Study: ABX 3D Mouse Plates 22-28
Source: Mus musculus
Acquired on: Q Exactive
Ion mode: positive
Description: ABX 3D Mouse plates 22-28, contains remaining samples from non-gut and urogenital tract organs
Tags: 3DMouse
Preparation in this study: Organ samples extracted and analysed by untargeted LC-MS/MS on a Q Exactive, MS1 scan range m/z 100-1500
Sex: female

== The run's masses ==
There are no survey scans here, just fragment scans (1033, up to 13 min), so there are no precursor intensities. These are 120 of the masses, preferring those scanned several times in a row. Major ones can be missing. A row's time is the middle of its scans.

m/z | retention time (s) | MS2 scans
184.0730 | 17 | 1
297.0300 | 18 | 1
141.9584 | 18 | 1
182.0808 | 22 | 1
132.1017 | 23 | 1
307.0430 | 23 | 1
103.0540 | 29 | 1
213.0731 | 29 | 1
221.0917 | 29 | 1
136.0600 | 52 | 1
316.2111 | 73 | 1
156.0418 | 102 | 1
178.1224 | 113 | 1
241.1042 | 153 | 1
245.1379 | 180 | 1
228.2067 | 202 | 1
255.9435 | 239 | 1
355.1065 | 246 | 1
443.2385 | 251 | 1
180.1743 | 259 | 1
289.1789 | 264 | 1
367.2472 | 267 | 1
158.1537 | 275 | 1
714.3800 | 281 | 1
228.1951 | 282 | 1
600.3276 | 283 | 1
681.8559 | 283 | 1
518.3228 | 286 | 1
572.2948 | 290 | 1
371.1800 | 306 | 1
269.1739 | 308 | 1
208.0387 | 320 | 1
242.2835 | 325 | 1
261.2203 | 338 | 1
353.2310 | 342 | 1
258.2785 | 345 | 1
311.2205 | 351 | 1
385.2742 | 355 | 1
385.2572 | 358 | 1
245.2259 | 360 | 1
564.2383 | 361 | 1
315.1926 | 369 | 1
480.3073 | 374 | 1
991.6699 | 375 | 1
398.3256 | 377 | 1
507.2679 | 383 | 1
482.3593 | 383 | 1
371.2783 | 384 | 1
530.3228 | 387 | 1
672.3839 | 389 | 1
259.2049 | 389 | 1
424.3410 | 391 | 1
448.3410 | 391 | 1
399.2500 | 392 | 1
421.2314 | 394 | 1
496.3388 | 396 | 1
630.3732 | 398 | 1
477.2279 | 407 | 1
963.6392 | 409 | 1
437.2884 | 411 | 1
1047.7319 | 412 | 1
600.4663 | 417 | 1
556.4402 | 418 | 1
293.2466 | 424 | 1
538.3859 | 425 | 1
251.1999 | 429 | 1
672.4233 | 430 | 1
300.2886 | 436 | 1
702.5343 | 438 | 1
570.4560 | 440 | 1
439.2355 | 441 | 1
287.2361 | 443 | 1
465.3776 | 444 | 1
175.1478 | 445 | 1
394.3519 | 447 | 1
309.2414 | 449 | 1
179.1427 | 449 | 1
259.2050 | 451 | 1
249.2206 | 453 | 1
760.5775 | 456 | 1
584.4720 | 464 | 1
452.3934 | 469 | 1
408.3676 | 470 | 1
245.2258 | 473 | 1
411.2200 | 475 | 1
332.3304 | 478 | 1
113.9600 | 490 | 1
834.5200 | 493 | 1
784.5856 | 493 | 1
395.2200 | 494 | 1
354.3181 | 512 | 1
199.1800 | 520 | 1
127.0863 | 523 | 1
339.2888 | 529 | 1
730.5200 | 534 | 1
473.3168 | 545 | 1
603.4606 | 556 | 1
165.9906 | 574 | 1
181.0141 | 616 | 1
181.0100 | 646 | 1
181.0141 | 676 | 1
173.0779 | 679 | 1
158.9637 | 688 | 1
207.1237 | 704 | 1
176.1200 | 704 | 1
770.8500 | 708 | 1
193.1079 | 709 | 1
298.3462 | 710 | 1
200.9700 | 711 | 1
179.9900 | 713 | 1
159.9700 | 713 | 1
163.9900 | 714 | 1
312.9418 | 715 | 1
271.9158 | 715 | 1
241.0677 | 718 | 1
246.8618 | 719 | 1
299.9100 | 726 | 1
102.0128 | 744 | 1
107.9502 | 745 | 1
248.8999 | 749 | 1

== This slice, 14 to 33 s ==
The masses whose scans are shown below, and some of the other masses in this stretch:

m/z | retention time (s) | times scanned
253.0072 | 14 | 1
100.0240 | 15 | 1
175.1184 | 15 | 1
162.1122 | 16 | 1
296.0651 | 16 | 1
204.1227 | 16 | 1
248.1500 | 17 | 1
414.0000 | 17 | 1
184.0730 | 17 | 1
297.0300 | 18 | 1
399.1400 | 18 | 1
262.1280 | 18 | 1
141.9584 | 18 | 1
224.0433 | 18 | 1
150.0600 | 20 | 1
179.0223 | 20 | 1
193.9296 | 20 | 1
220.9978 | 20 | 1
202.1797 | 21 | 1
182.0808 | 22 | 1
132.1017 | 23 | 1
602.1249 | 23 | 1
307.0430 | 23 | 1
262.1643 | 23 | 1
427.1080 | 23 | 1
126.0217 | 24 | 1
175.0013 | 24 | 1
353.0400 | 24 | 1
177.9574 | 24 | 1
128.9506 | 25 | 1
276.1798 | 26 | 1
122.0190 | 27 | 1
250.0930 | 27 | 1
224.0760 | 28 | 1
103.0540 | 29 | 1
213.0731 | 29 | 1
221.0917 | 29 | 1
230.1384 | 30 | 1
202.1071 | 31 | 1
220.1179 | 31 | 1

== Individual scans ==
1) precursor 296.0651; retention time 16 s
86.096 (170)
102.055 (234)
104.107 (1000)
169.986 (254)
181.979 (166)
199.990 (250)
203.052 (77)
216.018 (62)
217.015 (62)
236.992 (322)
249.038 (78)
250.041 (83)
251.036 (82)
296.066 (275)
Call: [M+K]+ of C8H20NO6P, probably Glycero-3-phosphocholine, C[N+](C)(C)CCOP(=O)([O-])OCC(O)CO. Estimated probability 0.89. Likely class: Glycerophospholipids. This scan alone may not settle the call.
Ranked candidates for C8H20NO6P [M+K]+:
Glycero-3-phosphocholine, C[N+](C)(C)CCOP(=O)([O-])OCC(O)CO 0.89
something else 0.11
Peaks:
m/z 296.066 C8H20KNO6P+ (precursor)
m/z 236.992 C5H11KO6P+ from *CCOP(=O)([O-])OCC(O)CO
m/z 216.018 C6H12KNO3P+
m/z 104.107 C5H14NO+ choline
m/z 102.055 C4H8NO2+
m/z 86.096 C5H12N+

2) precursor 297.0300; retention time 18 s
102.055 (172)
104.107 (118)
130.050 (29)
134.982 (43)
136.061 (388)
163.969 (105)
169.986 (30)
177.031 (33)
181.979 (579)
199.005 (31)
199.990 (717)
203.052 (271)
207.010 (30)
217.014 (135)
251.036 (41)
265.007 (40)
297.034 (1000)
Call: Unassigned.

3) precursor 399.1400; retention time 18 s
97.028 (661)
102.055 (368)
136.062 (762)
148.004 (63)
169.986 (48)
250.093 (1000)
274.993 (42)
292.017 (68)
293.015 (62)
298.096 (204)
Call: Tentative formulas, best first: C18H19N6O5+, score 0.16. Low-mass fragments fit 136.062 C5H6N5+, 102.055 C4H8NO2+, 97.028 C5H5O2+. Often a marker: 136.062 (protonated adenine); isomers are possible.

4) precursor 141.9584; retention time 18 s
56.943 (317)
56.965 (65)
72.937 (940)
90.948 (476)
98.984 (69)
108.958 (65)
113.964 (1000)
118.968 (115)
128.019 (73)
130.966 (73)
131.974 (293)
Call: Likely inorganic or metal-containing ion. Estimated probability 0.80.

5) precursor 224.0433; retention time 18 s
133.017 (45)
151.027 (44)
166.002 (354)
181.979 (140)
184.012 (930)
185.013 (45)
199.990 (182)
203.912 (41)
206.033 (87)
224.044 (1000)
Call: Likely metal adduct ion. Estimated probability 0.54.

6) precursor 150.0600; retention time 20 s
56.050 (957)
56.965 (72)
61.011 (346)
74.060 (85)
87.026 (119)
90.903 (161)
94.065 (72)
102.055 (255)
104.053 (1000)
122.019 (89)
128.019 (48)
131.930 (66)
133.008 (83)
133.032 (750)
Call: Ion C5H12NO2S+, likely [M+H]+ of C5H11NO2S; structure open. Estimated probability 0.85. Likely class: Carboxylic acids and derivatives.
Ranked candidates for C5H11NO2S [M+H]+:
Methionine, CSCCC(N)C(=O)O 0.15
something else 0.85
Peaks:
m/z 133.032 C5H9O2S+ loss of NH3
m/z 104.053 C4H10NS+ loss of CH2O2
m/z 102.055 C4H8NO2+ loss of CH4S
m/z 87.026 C4H7S+ loss of CH5NO2
m/z 74.060 C3H8NO+ loss of C2H4OS
m/z 61.011 C2H5S+ loss of C3H7NO2
m/z 56.050 C3H6N+ loss of C2H6O2S

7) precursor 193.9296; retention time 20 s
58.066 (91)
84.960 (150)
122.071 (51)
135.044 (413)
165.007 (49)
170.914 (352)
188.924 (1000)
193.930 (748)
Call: Likely inorganic or metal-containing ion. Estimated probability 0.80.

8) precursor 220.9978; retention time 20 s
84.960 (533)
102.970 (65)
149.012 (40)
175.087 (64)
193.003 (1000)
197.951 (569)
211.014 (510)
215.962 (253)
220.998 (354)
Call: Probably not a sample metabolite as such: calcium adduct ion, CaC6H5N4O3+. Estimated probability 0.60.

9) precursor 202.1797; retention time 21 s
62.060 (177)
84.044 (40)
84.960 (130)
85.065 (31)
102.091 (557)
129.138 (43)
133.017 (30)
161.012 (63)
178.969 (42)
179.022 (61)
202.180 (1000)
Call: [M+H]+ of C11H23NO2; best candidate, uncertain: 4-Hydroxy-1-(2-hydroxyethyl)-2,2,6,6-tetramethylpiperidine, CC1(C)CC(O)CC(C)(C)N1CCO. Estimated probability 0.65.
Ranked candidates for C11H23NO2 [M+H]+:
4-Hydroxy-1-(2-hydroxyethyl)-2,2,6,6-tetramethylpiperidine, CC1(C)CC(O)CC(C)(C)N1CCO 0.65
something else 0.35
Peaks:
m/z 202.180 C11H24NO2+ (precursor)
m/z 102.091 C5H12NO+ loss of C6H12O
m/z 85.065 C5H9O+ loss of C6H15NO
m/z 84.044 C4H6NO+
m/z 62.060 C2H8NO+ loss of C9H16O

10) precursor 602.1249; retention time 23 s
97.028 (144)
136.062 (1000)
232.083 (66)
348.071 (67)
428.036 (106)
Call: Ion C18H30N5O14P2+, likely [M+H]+ of C18H29N5O14P2; structure open. Estimated probability 0.98. Likely class: Purine nucleotides.
Ranked candidates for C18H29N5O14P2 [M+H]+:
CC(C)OC1OC(COP(=O)(O)OP(=O)(O)OCC2OC(n3cnc4c(N)ncnc43)C(O)C2O)C(O)C1O 0.13
CCCOC1OC(COP(=O)(O)OP(=O)(O)OCC2OC(n3cnc4c(N)ncnc43)C(O)C2O)C(O)C1O 0.04
something else 0.83
Peaks:
m/z 232.083 C10H10N5O2+
m/z 136.062 C5H6N5+
m/z 97.028 C5H5O2+

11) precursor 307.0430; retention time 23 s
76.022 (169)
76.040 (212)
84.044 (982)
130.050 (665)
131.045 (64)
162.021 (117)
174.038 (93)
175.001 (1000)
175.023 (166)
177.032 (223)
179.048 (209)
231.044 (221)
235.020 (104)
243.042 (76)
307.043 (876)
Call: [M+K]+ of C10H12N4O5, probably Inosine, O=c1nc[nH]c2c1ncn2C1OC(CO)C(O)C1O. Another ion of the same compound would help confirm this. Estimated probability 0.74.
Peaks:
m/z 307.043 C10H12KN4O5+ (precursor)
m/z 175.001 C5H4KN4O+ loss of C5H8O4
m/z 131.045 C4H7N2O3+ loss of C6H5KN2O2
m/z 130.050 C5H8NO3+ loss of C5H4KN3O2
m/z 84.044 C4H6NO+
m/z 76.040 C2H6NO2+

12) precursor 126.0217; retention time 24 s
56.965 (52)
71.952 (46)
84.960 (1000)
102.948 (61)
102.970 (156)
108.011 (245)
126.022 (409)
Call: Best structure, with high confidence: Taurine, NCCS(=O)(=O)O (C2H7NO3S, [M+H]+). Much of the strong signal is not assigned to this ion.

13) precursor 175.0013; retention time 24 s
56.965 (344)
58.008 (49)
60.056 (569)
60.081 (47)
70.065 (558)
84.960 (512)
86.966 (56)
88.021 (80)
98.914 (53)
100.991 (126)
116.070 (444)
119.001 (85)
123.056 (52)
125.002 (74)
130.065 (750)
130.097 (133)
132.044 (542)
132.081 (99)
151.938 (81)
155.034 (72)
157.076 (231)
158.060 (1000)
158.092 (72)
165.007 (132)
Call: Best ion formula, uncertain: C5H4KN4O+. Another ion of the same compound would help confirm this. Much of the strong signal is not assigned to this ion.

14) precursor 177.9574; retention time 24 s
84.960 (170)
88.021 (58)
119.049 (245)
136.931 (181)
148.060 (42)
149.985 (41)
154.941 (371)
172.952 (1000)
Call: Likely inorganic or metal-containing ion. Estimated probability 0.80.

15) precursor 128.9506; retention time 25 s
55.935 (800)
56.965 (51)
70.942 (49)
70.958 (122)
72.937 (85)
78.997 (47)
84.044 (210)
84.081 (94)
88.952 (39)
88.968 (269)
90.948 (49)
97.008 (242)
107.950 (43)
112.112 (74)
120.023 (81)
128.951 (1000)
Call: Likely inorganic or metal-containing ion. Estimated probability 0.80.

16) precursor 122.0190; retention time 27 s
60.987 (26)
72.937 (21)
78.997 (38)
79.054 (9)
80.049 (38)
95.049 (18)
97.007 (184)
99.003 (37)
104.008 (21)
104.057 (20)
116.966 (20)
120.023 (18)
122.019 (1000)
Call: Neutral losses: H2O to 104.008.

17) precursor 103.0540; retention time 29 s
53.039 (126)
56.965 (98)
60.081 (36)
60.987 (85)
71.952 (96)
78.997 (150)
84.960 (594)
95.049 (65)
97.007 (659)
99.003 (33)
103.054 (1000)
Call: Composition C8H7+; not identified further. This scan alone may not settle the call. Much of the strong signal is not assigned to this ion.

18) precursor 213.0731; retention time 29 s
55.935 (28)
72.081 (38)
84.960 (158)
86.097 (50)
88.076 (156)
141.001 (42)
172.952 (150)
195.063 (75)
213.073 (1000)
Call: Neutral losses: H2O to 195.063.

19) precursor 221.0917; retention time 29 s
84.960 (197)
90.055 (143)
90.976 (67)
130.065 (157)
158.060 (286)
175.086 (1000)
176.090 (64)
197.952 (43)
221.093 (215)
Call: [M+H]+ of C11H12N2O3; best candidate, uncertain: Oxindolylalanine, NC(CC1C(=O)Nc2ccccc21)C(=O)O. Estimated probability 0.64.
Ranked candidates for C11H12N2O3 [M+H]+:
Oxindolylalanine, NC(CC1C(=O)Nc2ccccc21)C(=O)O 0.64
O=C(O)C1CC2c3ccccc3NOC2N1 0.06
something else 0.30
Peaks:
m/z 221.093 C11H13N2O3+ (precursor)
m/z 175.086 C10H11N2O+ loss of CH2O2
m/z 158.060 C10H8NO+ loss of CH5NO2
m/z 130.065 C9H8N+ loss of C2H5NO3
m/z 90.055 C3H8NO2+ loss of C8H5NO

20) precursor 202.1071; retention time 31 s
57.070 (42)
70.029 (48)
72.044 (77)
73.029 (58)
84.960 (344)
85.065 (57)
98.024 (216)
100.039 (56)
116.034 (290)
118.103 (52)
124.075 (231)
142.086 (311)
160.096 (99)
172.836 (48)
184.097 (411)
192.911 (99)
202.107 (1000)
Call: [M+H-H2O]+ of C9H17NO5, probably pantothenic acid, CC(C)(CO)C(O)C(=O)NCCC(=O)O. Estimated probability 0.87. Likely class: Organooxygen compounds.
Ranked candidates for C9H17NO5 [M+H-H2O]+:
pantothenic acid, CC(C)(CO)C(O)C(=O)NCCC(=O)O 0.87
something else 0.13
Peaks:
m/z 202.107 C9H16NO4+ (precursor)
m/z 184.097 C9H14NO3+ loss of H2O
m/z 160.096 C7H14NO3+ loss of C2H2O
m/z 142.086 C7H12NO2+ loss of C2H4O2
m/z 124.075 C7H10NO+ loss of C2H6O3
m/z 116.034 C4H6NO3+ from *C(=O)NCCC(=O)O
m/z 100.039 C4H6NO2+ loss of C5H10O2
m/z 98.024 C4H4NO2+ loss of C5H12O2
m/z 85.065 C5H9O+ loss of C4H7NO3
m/z 73.029 C3H5O2+ loss of C6H11NO2
m/z 72.044 C3H6NO+ loss of C6H10O3
m/z 70.029 C3H4NO+ loss of C6H12O3
m/z 57.070 C4H9+ loss of C5H7NO4

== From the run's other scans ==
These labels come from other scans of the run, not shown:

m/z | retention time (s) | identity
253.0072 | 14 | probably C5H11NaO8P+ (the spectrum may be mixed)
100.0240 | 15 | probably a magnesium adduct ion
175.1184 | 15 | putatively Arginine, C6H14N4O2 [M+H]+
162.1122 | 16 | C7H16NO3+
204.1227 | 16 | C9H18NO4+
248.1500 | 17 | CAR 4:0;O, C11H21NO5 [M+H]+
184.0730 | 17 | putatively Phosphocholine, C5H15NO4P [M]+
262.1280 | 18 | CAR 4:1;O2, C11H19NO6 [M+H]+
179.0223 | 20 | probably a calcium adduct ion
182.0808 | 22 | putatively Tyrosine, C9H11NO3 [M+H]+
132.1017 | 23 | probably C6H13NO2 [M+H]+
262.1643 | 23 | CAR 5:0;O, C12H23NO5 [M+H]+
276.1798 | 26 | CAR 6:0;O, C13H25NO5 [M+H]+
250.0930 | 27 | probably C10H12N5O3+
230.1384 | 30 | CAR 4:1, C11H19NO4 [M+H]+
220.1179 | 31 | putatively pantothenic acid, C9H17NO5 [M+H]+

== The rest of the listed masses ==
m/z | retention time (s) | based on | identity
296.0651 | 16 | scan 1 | likely Glycero-3-phosphocholine, C8H20NO6P [M+K]+
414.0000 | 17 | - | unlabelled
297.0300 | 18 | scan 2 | unlabelled
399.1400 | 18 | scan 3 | unlabelled
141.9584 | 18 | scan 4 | probably an inorganic or metal-containing ion
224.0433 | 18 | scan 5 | probably a metal adduct ion
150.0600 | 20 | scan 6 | probably C5H11NO2S [M+H]+
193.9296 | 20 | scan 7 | probably an inorganic or metal-containing ion
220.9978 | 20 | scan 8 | probably a calcium adduct ion
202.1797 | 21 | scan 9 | tentatively 4-Hydroxy-1-(2-hydroxyethyl)-2,2,6,6-tetramethylpiperidine, C11H23NO2 [M+H]+, usually a lab contaminant
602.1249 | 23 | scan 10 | probably C18H29N5O14P2 [M+H]+
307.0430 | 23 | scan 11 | likely Inosine, C10H12N4O5 [M+K]+
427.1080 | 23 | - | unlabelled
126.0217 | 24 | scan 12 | likely Taurine, C2H7NO3S [M+H]+ (the spectrum may be mixed)
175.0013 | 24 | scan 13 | tentatively C5H4KN4O+ (the spectrum may be mixed)
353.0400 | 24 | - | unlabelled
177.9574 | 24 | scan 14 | probably an inorganic or metal-containing ion
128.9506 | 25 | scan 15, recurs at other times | probably an inorganic or metal-containing ion (perhaps background, or a peak's tail)
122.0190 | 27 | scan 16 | unlabelled
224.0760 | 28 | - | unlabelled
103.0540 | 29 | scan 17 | probably C8H7+ (the spectrum may be mixed)
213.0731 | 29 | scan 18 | unlabelled
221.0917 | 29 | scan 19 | tentatively Oxindolylalanine, C11H12N2O3 [M+H]+
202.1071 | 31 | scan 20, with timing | probably [M+H-H2O]+ of the molecule that gives 220.1179 (putatively pantothenic acid)

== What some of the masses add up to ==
- At 31 s, 2 masses probably come from one molecule, putatively pantothenic acid (C9H17NO5): 220.1179 [M+H]+ and 202.1071 [M+H-H2O]+.